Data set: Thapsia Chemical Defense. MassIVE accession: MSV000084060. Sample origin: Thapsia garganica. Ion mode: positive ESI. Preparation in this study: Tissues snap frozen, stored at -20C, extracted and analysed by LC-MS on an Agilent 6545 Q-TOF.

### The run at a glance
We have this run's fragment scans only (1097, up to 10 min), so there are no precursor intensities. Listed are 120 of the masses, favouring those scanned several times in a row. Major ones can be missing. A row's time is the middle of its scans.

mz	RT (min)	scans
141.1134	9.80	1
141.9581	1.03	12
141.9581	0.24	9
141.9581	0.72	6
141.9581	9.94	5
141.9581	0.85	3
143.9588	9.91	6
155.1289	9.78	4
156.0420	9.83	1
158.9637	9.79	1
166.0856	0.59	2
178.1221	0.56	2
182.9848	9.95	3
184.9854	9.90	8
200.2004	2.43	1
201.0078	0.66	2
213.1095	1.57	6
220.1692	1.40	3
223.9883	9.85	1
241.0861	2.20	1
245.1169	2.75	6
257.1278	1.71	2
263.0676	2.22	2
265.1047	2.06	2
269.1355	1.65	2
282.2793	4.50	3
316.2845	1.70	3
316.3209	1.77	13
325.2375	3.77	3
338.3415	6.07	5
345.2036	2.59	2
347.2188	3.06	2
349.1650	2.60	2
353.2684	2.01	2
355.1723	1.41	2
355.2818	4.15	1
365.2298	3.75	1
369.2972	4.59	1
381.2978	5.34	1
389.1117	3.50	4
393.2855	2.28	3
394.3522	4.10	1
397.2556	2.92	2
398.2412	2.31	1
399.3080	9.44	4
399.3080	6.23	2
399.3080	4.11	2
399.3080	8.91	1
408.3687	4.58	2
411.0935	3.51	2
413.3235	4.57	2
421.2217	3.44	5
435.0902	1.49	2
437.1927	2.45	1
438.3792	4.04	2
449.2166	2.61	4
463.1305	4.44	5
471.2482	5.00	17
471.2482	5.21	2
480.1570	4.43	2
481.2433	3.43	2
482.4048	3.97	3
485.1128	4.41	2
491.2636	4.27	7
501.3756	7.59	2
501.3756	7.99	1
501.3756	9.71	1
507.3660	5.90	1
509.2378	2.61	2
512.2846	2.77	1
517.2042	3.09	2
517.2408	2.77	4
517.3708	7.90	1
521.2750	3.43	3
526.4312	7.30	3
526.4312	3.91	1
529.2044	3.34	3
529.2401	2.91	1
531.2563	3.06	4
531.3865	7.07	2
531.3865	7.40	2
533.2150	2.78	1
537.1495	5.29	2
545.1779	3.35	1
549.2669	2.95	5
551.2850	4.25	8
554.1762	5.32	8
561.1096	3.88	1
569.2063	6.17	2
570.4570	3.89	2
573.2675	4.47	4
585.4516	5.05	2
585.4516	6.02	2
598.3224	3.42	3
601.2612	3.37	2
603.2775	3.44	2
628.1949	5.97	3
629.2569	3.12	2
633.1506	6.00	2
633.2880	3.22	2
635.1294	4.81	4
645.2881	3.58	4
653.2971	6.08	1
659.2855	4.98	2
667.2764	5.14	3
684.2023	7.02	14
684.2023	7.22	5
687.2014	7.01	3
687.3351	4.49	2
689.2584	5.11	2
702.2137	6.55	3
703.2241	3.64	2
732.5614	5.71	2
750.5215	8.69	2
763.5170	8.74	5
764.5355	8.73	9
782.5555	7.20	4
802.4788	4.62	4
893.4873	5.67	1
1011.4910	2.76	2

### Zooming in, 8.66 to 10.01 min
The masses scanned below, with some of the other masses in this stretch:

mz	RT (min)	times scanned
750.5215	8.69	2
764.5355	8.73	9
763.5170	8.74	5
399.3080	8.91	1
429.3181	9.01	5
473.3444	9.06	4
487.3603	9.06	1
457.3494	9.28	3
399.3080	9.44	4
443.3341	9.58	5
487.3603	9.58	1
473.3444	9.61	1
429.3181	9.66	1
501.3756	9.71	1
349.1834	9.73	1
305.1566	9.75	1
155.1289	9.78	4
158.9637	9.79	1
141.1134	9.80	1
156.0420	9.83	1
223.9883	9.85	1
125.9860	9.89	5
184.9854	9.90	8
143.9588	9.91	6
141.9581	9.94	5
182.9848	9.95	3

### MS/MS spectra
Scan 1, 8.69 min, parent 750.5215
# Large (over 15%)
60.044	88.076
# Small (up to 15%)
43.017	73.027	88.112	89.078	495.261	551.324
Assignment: Low-mass fragments fit 88.112 C5H14N+, 88.076 C4H10NO+, 60.044 C2H6NO+, 43.017 C2H3O+. Formula: undetermined. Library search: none.

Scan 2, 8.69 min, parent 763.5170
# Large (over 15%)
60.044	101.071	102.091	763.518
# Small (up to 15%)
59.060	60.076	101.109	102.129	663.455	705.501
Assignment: Low-mass fragments fit 102.129 C6H16N+, 101.071 C4H9N2O+, 60.044 C2H6NO+, 59.060 C2H7N2+. Formula: undetermined. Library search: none.

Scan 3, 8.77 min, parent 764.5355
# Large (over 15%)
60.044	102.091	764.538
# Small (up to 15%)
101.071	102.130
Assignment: Low-mass fragments fit 101.071 C4H9N2O+, 60.044 C2H6NO+. Formula: undetermined. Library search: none.

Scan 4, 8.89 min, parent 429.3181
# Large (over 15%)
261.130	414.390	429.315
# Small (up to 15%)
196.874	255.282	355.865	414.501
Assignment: Best ion formula, uncertain: C22H46NaO6+. This scan alone may not settle the call.
Peaks:
m/z 261.130 C10H22NaO6+
m/z 429.315 precursor

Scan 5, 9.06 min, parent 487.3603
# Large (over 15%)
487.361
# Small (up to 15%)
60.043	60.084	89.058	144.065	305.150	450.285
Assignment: Best ion formula, uncertain: C25H52NaO7+. This scan alone may not settle the call.

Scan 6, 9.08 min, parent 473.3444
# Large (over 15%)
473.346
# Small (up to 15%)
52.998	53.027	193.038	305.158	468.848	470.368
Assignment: Best ion formula, uncertain: C24H50NaO7+. This scan alone may not settle the call.

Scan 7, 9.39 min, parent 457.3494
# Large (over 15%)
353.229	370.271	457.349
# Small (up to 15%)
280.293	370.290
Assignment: Best ion formula, uncertain: C24H50NaO6+. This scan alone may not settle the call.

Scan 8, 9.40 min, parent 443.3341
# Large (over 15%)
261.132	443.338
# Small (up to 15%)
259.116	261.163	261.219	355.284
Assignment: Candidate ion formulas, none certain: C25H47O6+, score 0.14. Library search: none.

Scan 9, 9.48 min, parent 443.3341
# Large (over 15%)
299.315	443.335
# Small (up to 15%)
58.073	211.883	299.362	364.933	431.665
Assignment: Best ion formula, uncertain: C23H48NaO6+. This scan alone may not settle the call.

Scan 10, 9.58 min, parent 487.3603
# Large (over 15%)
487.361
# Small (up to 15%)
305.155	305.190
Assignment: C25H52NaO7+; most likely C25H52O7 as [M+Na]+. No structure assigned. This scan alone may not settle the call.
Candidates for C25H52O7 [M+Na]+, with the chance of each:
CCCCCCCCCCCCCOCCOCCOCCOCCOCCOCCO: 0.13
CCCCCCCCCCCC(C)OCCOCCOCCOCCOCCOCCO (in silico): 0.04
something else: 0.83
Peaks:
m/z 305.155 C12H26NaO7+
m/z 487.361 precursor

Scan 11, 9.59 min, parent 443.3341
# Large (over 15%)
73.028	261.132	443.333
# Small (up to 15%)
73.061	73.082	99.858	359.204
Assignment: Best ion formula, uncertain: C23H48NaO6+. This scan alone may not settle the call.
Candidates for C23H48O6 [M+Na]+, with the chance of each:
2-[2-[2-[2-(2-tridecoxyethoxy)ethoxy]ethoxy]ethoxy]ethanol, CCCCCCCCCCCCCOCCOCCOCCOCCOCCO: 0.20
CC(C)CCCCCCCCCCOCCOCCOCCOCCOCCO: 0.03
something else: 0.77
Peaks:
m/z 73.028 C3H5O2+
m/z 443.333 precursor

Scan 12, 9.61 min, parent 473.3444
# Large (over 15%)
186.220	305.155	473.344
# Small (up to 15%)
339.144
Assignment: Best ion formula, uncertain: C24H50NaO7+. This scan alone may not settle the call.

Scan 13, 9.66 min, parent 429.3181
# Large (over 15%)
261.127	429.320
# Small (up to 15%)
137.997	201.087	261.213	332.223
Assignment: Ion formula C22H46NaO6+; adduct and structure open. This scan alone may not settle the call.

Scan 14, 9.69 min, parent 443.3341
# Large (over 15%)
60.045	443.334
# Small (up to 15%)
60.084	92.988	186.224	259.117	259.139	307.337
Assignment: Best ion formula, uncertain: C23H48NaO6+. This scan alone may not settle the call.

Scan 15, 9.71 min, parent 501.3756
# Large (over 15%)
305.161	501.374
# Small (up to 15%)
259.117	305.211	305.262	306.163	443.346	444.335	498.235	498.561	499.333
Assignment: Best ion formula, uncertain: C26H54NaO7+. This scan alone may not settle the call.

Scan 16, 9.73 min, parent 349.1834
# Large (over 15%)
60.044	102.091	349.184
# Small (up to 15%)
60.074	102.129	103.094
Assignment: Low-mass fragments fit 60.044 C2H6NO+. Formula: undetermined. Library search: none.

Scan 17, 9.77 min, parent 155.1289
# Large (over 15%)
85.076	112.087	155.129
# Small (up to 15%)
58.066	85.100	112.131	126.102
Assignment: Tentatively 1,3,6,8-tetrazatricyclo[4.3.1.13,8]undecane, C1CN2CN3CN1CN(C2)C3 or a related isomer (C7H14N4, [M+H]+).
Candidates, with the chance of each:
1,3,6,8-tetrazatricyclo[4.3.1.13,8]undecane, C1CN2CN3CN1CN(C2)C3 as [M+H]+: 0.39
2-methyl-1,3,5,7-tetrazatricyclo[3.3.1.13,7]decane, CC1N2CN3CN(C2)CN1C3 as [M+H]+: 0.08
1-methyl-3,5,7-triaza-1-azoniatricyclo[3.3.1.13,7]decane, C[N+]12CN3CN(CN(C3)C1)C2 as [M]+: 0.05
something else: 0.48
Peaks:
m/z 58.066 C3H8N+ (C4H7N3 lost)
m/z 85.076 C4H9N2+ (C3H6N2 lost)
m/z 112.087 C5H10N3+ (C2H5N lost)
m/z 126.102 C6H12N3+ (CH3N lost)
m/z 155.129 precursor

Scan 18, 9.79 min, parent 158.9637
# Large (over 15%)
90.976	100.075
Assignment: Reads as salt cluster ion. This scan alone may not settle the call.

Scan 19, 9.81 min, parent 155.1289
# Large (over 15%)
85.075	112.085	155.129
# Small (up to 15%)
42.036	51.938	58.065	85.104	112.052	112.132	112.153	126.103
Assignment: C7H15N4+; most likely C7H14N4 as [M+H]+. No structure assigned. This scan alone may not settle the call.
Candidates, with the chance of each:
1,3,6,8-tetrazatricyclo[4.3.1.13,8]undecane, C1CN2CN3CN1CN(C2)C3 as [M+H]+: 0.35
2-methyl-1,3,5,7-tetrazatricyclo[3.3.1.13,7]decane, CC1N2CN3CN(C2)CN1C3 as [M+H]+: 0.07
1-methyl-3,5,7-triaza-1-azoniatricyclo[3.3.1.13,7]decane, C[N+]12CN3CN(CN(C3)C1)C2 as [M]+: 0.05
something else: 0.53
Peaks:
m/z 58.065 C3H8N+ (C4H7N3 lost)
m/z 85.075 C4H9N2+ (C3H6N2 lost)
m/z 126.103 C6H12N3+ (CH3N lost)
m/z 155.129 precursor

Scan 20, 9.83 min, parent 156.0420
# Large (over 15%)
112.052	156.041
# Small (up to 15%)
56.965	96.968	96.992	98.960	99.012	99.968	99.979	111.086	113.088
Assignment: Ion formula C3H11NO4P+; adduct and structure open. This scan alone may not settle the call.

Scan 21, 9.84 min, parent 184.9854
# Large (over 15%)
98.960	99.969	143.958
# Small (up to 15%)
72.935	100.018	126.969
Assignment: Reads as inorganic or metal-containing ion.

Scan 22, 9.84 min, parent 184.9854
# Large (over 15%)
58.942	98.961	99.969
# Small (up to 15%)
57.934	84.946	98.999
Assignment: Reads as inorganic or metal-containing ion.

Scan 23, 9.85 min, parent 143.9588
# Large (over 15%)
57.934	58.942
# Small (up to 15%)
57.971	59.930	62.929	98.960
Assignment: Reads as inorganic or metal-containing ion.

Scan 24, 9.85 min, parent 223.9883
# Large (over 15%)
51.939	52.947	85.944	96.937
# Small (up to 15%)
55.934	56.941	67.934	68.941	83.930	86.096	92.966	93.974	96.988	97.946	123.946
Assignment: Reads as inorganic or metal-containing ion.

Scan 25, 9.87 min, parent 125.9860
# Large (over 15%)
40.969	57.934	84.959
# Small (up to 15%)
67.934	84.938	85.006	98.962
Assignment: Reads as inorganic or metal-containing ion. This scan alone may not settle the call.

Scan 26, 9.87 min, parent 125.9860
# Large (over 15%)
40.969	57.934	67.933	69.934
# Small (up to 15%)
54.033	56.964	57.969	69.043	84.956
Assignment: Reads as inorganic or metal-containing ion.

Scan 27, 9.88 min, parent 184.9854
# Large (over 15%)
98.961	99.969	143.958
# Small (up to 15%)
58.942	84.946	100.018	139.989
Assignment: Reads as inorganic or metal-containing ion.

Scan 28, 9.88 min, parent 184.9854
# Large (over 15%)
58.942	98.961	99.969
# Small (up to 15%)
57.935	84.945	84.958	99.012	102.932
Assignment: Reads as inorganic or metal-containing ion.

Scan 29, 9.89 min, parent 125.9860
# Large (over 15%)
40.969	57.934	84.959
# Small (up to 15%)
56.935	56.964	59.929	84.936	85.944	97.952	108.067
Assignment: Reads as inorganic or metal-containing ion. This scan alone may not settle the call.

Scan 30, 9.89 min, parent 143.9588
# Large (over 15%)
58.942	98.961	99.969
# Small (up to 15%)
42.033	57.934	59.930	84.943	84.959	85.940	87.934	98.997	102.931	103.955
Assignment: Reads as inorganic or metal-containing ion.

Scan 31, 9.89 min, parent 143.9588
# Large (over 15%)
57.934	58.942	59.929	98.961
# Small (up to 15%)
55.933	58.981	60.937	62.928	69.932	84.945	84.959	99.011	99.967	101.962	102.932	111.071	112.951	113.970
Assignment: Reads as inorganic or metal-containing ion.

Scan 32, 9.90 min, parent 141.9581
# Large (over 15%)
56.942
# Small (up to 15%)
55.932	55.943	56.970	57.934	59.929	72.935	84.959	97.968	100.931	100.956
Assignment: Reads as inorganic or metal-containing ion.

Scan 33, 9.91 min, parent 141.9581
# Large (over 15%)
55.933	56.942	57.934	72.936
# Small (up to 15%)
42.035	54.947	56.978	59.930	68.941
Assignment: Reads as inorganic or metal-containing ion.

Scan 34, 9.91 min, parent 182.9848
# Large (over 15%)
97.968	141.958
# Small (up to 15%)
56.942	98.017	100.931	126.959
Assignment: Reads as iron adduct ion (FeC5H7N2O2+).

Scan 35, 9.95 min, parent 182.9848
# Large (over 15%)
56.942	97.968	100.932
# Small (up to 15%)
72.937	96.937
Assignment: Reads as iron adduct ion (FeC5H7N2O2+).

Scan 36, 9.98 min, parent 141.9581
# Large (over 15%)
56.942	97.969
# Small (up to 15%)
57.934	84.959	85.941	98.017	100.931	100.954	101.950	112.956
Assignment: Reads as inorganic or metal-containing ion.

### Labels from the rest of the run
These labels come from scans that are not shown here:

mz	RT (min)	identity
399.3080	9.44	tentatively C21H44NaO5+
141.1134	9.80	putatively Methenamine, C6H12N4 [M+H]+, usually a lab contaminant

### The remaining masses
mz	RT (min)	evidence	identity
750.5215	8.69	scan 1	unknown
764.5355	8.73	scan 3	unknown
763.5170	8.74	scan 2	unknown
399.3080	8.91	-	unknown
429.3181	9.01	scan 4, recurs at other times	tentatively C22H46NaO6+ (perhaps background, or a peak's tail)
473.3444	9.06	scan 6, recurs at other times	tentatively C24H50NaO7+ (perhaps background, or a peak's tail)
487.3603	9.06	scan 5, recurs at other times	tentatively C25H52NaO7+ (perhaps background, or a peak's tail)
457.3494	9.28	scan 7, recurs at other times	tentatively C24H50NaO6+ (perhaps background, or a peak's tail)
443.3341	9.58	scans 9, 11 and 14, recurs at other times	tentatively C23H48NaO6+ (perhaps background, or a peak's tail)
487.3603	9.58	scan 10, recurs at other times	probably C25H52O7 [M+Na]+ (perhaps background, or a peak's tail)
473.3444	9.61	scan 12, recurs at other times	tentatively C24H50NaO7+ (perhaps background, or a peak's tail)
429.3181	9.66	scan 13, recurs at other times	probably C22H46NaO6+ (perhaps background, or a peak's tail)
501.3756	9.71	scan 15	tentatively C26H54NaO7+
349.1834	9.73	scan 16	unknown
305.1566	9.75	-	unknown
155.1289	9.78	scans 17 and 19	tentatively 1,3,6,8-tetrazatricyclo[4.3.1.13,8]undecane or an isomer, C7H14N4 [M+H]+, usually a lab contaminant
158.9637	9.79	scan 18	probably a salt cluster ion
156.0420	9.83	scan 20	probably C3H11NO4P+
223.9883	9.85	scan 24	probably an inorganic or metal-containing ion
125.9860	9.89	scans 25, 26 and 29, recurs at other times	probably an inorganic or metal-containing ion (perhaps background, or a peak's tail)
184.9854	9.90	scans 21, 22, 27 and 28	probably an inorganic or metal-containing ion
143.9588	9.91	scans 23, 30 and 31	probably an inorganic or metal-containing ion
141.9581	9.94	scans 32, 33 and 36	probably an inorganic or metal-containing ion
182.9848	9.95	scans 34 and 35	probably an iron adduct ion